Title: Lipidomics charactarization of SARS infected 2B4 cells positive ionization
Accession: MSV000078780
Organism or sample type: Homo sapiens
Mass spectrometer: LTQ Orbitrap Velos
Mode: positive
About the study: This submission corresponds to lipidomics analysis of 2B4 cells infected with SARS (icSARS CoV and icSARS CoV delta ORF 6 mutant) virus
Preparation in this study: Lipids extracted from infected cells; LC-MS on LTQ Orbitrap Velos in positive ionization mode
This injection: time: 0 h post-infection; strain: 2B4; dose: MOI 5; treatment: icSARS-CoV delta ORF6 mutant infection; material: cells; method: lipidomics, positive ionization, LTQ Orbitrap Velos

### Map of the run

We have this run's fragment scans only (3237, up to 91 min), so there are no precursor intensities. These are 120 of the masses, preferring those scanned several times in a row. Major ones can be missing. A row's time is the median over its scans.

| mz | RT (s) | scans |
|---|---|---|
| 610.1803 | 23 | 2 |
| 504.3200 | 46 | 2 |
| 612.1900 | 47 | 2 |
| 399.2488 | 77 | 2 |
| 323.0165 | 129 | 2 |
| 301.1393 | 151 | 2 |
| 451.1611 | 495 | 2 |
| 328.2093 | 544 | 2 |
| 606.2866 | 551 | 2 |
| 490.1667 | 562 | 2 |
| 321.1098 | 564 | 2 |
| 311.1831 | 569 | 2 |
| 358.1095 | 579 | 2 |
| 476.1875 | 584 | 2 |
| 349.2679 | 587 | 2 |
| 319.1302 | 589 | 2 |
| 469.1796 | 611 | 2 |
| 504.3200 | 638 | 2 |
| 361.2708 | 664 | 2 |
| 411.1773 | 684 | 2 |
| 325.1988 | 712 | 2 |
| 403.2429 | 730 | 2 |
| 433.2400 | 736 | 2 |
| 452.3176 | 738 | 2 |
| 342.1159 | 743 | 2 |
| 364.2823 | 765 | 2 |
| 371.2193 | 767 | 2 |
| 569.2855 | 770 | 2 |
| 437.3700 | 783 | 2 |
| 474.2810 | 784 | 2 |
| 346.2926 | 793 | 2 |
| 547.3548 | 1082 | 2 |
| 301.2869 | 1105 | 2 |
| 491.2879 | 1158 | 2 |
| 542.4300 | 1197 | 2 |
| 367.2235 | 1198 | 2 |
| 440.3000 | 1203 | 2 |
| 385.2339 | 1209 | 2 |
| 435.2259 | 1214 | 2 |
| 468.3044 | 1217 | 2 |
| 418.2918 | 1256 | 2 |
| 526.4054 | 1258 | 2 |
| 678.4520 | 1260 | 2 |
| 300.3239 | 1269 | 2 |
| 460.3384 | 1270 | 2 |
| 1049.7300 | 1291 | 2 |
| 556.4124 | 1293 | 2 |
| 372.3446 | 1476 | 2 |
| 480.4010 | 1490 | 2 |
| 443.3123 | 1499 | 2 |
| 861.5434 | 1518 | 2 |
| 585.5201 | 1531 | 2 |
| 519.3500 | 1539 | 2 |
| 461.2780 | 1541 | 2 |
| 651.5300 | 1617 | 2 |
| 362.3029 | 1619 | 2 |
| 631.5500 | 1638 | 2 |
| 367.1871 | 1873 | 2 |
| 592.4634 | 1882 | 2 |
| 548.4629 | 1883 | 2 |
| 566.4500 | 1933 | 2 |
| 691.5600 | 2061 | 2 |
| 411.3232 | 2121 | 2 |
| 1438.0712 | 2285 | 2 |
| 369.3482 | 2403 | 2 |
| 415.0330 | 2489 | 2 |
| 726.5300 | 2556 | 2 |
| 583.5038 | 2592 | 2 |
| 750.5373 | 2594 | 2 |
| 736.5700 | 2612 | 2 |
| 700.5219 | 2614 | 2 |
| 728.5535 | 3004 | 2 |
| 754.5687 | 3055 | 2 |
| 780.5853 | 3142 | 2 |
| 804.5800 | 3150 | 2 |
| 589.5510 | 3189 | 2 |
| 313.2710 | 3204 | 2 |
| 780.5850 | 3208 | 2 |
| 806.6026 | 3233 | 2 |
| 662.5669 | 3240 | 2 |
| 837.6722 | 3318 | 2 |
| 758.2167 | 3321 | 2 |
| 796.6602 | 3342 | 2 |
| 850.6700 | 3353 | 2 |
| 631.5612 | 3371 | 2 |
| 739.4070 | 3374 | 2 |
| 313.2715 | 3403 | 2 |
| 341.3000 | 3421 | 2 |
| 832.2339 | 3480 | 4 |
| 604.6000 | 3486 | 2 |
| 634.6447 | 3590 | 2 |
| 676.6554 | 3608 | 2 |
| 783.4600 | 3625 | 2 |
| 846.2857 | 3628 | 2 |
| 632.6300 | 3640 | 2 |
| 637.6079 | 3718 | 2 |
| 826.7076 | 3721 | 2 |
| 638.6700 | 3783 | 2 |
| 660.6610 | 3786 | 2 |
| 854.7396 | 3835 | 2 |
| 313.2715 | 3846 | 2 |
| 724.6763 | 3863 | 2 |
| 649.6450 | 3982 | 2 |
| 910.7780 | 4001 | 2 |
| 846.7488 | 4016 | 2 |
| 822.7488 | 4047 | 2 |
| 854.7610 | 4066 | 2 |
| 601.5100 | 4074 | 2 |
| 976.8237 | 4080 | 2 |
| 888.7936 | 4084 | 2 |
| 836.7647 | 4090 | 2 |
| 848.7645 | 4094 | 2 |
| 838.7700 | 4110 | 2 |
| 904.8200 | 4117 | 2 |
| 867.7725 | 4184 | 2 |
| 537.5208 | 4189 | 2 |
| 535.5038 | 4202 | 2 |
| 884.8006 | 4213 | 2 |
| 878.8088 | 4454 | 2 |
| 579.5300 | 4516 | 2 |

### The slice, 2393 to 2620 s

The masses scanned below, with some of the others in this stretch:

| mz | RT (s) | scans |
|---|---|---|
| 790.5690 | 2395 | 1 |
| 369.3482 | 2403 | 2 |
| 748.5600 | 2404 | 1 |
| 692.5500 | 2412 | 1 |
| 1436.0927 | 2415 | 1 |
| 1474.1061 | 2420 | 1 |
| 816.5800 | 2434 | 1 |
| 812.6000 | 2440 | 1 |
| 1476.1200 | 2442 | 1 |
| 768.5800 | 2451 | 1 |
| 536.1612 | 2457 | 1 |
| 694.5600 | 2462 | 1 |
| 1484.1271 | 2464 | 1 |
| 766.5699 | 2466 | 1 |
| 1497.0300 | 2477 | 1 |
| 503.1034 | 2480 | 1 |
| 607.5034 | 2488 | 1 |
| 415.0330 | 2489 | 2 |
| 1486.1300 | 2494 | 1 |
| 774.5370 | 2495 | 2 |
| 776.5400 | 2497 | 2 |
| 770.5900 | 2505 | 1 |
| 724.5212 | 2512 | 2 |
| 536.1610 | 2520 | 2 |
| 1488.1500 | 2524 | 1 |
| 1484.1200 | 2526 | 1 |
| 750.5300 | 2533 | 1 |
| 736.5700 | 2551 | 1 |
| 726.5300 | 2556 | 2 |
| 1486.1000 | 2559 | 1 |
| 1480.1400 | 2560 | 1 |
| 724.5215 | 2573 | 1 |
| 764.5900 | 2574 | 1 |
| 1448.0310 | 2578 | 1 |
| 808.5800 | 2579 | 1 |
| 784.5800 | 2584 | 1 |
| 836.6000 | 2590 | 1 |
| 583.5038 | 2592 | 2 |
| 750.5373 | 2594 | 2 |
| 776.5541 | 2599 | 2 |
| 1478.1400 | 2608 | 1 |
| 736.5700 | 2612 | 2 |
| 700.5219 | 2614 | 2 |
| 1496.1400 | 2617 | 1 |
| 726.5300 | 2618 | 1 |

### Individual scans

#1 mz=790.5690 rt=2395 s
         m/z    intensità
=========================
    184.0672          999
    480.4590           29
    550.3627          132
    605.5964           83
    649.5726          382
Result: Tentative composition C46H81NO7P+. Some main peaks are unassigned, so the spectrum may be mixed.

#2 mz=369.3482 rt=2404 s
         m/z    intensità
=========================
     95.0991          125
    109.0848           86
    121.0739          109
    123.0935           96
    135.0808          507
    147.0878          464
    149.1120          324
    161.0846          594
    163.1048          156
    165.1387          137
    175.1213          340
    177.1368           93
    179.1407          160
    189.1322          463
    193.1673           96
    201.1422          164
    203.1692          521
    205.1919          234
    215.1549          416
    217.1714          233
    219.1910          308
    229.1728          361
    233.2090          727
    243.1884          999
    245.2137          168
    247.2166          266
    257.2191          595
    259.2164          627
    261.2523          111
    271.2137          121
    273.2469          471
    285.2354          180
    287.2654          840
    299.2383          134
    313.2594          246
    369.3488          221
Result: Tentative composition C27H45+. A better scan would help confirm this. Some main peaks are unassigned, so the spectrum may be mixed.

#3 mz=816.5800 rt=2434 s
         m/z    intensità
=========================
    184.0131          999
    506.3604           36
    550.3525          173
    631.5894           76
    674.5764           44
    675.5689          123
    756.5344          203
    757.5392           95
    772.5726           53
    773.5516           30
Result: A weak lead: PC O-38:5, C46H84NO7P, [M+Na]+. Another ion of the same compound would help confirm this. Confidence 0.69.
Annotated peaks: m/z 184.0131 C5H8NNaO3P+ | m/z 675.5689 C42H78NO3P+•

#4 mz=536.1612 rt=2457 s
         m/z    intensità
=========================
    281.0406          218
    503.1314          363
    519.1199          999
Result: Reads as siloxane background ion. A better scan would help confirm this. Confidence 0.93.

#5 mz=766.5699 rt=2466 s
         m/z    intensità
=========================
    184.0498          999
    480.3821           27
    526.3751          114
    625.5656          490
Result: Probably PC 36:3, C44H82NO8P, as [M+H-H2O]+. Confidence 0.75.
Annotated peaks: m/z 184.0498 C12H8O2+• | m/z 526.3751 C30H55O5P+• | m/z 625.5656 C39H78O3P+

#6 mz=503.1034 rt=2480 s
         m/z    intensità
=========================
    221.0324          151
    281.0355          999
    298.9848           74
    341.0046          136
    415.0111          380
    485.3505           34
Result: Reads as siloxane background ion. A better scan would help confirm this. Confidence 0.93.

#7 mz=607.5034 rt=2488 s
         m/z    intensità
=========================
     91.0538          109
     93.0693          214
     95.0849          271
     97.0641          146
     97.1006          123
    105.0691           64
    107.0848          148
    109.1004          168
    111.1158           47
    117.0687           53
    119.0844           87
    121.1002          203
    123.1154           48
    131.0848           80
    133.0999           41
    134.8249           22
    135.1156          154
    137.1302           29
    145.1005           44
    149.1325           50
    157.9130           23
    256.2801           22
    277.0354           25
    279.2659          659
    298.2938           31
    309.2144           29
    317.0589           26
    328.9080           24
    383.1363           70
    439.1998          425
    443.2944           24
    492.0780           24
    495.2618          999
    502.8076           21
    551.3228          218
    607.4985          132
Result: Tentative composition C41H67O3+. Confidence 0.58.
Annotated peaks: m/z 91.0538 C7H7+ | m/z 93.0693 C7H9+ | m/z 95.0849 C7H11+ | m/z 97.0641 C6H9O+ | m/z 97.1006 C7H13+ | m/z 105.0691 C8H9+ | m/z 107.0848 C8H11+ | m/z 109.1004 C8H13+ | m/z 111.1158 C8H15+ | m/z 117.0687 C9H9+ | m/z 119.0844 C9H11+ | m/z 121.1002 C9H13+ | m/z 123.1154 C9H15+ | m/z 131.0848 C10H11+ | m/z 133.0999 C10H13+ | m/z 135.1156 C10H15+ | m/z 145.1005 C11H13+ | m/z 149.1325 C11H17+ | m/z 279.2659 C19H35O+ | m/z 607.4985 C41H67O3+ (precursor)

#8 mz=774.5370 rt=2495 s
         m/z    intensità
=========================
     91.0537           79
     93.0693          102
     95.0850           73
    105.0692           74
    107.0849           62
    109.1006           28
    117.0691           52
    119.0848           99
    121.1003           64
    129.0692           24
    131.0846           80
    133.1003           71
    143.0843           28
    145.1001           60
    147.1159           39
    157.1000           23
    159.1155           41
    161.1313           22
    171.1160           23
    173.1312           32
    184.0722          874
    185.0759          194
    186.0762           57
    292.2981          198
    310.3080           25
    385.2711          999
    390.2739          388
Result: Ion formula C45H77NO7P+; adduct and structure open. Confidence 0.99. Class: Glycerophospholipids.
Annotated peaks: m/z 91.0537 C7H7+ | m/z 93.0693 C7H9+ | m/z 95.0850 C7H11+ | m/z 105.0692 C8H9+ | m/z 107.0849 C8H11+ | m/z 117.0691 C9H9+ | m/z 119.0848 C9H11+ | m/z 121.1003 C9H13+ | m/z 131.0846 C10H11+ | m/z 133.1003 C10H13+ | m/z 145.1001 C11H13+ | m/z 159.1155 C12H15+ | m/z 184.0722 C5H15NO4P+ | m/z 292.2981 C20H38N+ | m/z 385.2711 C25H37O3+ | m/z 390.2739 C20H41NO4P+

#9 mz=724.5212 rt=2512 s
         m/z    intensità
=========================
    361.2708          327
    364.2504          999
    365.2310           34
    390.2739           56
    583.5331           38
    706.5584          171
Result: Tentative composition C41H75NO7P+. Confidence 0.83. Class: Glycerophospholipids.
Annotated peaks: m/z 361.2708 C23H37O3+ | m/z 390.2739 C20H41NO4P+

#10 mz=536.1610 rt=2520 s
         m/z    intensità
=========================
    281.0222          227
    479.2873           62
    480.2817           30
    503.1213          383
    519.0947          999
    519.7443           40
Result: Reads as siloxane background ion. A better scan would help confirm this. Confidence 0.93.

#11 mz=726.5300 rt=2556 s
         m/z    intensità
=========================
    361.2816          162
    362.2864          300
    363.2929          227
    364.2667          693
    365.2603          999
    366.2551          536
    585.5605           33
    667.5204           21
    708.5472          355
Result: Tentative composition C41H75NO7P+. The selected precursor is its M+2 isotope peak.

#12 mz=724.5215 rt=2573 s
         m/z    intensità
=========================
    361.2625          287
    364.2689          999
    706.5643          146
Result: Tentative composition C41H75NO7P+. A better scan would help confirm this.

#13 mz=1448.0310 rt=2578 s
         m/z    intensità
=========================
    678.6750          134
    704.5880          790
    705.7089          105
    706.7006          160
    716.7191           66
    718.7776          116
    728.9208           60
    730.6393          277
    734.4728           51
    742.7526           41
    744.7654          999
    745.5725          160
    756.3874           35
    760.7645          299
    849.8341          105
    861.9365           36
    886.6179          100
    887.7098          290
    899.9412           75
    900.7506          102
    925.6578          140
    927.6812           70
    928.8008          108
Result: Tentative composition C82H149N2O14P2+. Another ion of the same compound would help confirm this. Some main peaks are unassigned, so the spectrum may be mixed.

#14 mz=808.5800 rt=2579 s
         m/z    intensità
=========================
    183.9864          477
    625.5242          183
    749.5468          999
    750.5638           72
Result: Tentative composition C46H83NO8P+.

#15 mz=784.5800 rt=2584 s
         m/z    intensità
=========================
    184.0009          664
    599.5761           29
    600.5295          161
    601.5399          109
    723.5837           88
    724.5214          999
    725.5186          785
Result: A weak lead: PC 36:3, C44H82NO8P, [M+H]+. A better scan would help confirm this. Confidence 0.67.
Annotated peaks: m/z 600.5295 C39H70NO3+ | m/z 601.5399 C39H71NO3+• | m/z 724.5214 C41H75NO7P+

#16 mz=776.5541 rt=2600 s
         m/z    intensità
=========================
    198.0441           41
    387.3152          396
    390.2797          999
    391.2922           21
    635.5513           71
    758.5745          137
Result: Ion formula C45H79NO7P+; adduct and structure open. A better scan would help confirm this.

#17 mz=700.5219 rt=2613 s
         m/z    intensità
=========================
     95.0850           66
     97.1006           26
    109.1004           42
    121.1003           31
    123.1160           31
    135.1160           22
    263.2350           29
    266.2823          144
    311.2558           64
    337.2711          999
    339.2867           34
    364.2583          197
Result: Lipid PE O-34:3 (C39H74NO7P, [M+H]+), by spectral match. Sum composition; the individual chains are not resolved.
Annotated peaks: m/z 95.0850 C7H11+ | m/z 97.1006 C7H13+ | m/z 109.1004 C8H13+ | m/z 121.1003 C9H13+ | m/z 123.1160 C9H15+ | m/z 135.1160 C10H15+ | m/z 263.2350 C18H31O+ | m/z 266.2823 C18H36N+ | m/z 337.2711 C21H37O3+ | m/z 364.2583 C18H39NO4P+

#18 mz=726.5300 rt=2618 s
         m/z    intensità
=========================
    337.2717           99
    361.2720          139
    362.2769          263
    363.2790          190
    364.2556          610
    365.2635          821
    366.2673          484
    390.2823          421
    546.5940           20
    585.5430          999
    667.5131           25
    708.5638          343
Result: Tentative composition C41H75NO7P+. The selected precursor is its M+2 isotope peak.

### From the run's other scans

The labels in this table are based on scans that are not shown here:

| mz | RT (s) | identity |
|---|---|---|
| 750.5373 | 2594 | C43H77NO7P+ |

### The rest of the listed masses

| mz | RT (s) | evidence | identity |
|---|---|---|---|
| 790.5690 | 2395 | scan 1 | tentatively C46H81NO7P+ (the spectrum may be mixed) |
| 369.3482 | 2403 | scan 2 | tentatively C27H45+ (the spectrum may be mixed) |
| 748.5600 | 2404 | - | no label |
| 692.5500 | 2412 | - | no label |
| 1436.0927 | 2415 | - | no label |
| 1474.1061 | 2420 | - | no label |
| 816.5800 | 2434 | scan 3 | tentatively PC O-38:5, C46H84NO7P [M+Na]+ |
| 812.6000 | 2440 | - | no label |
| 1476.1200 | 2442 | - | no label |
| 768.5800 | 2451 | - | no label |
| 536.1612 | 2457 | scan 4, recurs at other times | probably a siloxane background ion (perhaps background, or a peak's tail) |
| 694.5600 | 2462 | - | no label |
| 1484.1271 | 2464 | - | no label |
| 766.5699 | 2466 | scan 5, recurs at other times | likely PC 36:3, C44H82NO8P [M+H-H2O]+ (perhaps background, or a peak's tail) |
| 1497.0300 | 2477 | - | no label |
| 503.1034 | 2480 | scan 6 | probably a siloxane background ion |
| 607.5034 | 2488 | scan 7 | tentatively C41H67O3+ |
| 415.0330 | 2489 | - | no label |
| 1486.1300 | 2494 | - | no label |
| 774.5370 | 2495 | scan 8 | C45H77NO7P+ |
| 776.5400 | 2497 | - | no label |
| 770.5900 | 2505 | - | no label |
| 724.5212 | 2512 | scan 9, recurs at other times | tentatively C41H75NO7P+ (perhaps background, or a peak's tail) |
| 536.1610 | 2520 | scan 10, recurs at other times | probably a siloxane background ion (perhaps background, or a peak's tail) |
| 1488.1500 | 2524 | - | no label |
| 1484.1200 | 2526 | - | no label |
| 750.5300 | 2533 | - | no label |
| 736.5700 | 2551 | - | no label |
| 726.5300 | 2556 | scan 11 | perhaps an isotope peak of C41H75NO7P+ |
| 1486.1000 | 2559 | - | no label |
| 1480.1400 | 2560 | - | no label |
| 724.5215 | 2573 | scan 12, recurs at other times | tentatively C41H75NO7P+ (perhaps background, or a peak's tail) |
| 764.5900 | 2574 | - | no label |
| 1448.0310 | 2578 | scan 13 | tentatively C82H149N2O14P2+ (the spectrum may be mixed) |
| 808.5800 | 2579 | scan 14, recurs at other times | tentatively C46H83NO8P+ (perhaps background, or a peak's tail) |
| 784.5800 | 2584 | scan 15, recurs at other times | tentatively PC 36:3, C44H82NO8P [M+H]+ (perhaps background, or a peak's tail) |
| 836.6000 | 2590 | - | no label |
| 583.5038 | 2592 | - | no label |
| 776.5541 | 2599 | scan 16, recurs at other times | probably C45H79NO7P+ (perhaps background, or a peak's tail) |
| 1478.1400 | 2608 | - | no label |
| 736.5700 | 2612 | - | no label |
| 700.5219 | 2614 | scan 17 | putatively PE O-34:3, C39H74NO7P [M+H]+ |
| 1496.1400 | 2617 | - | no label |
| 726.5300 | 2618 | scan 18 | perhaps an isotope peak of C41H75NO7P+ |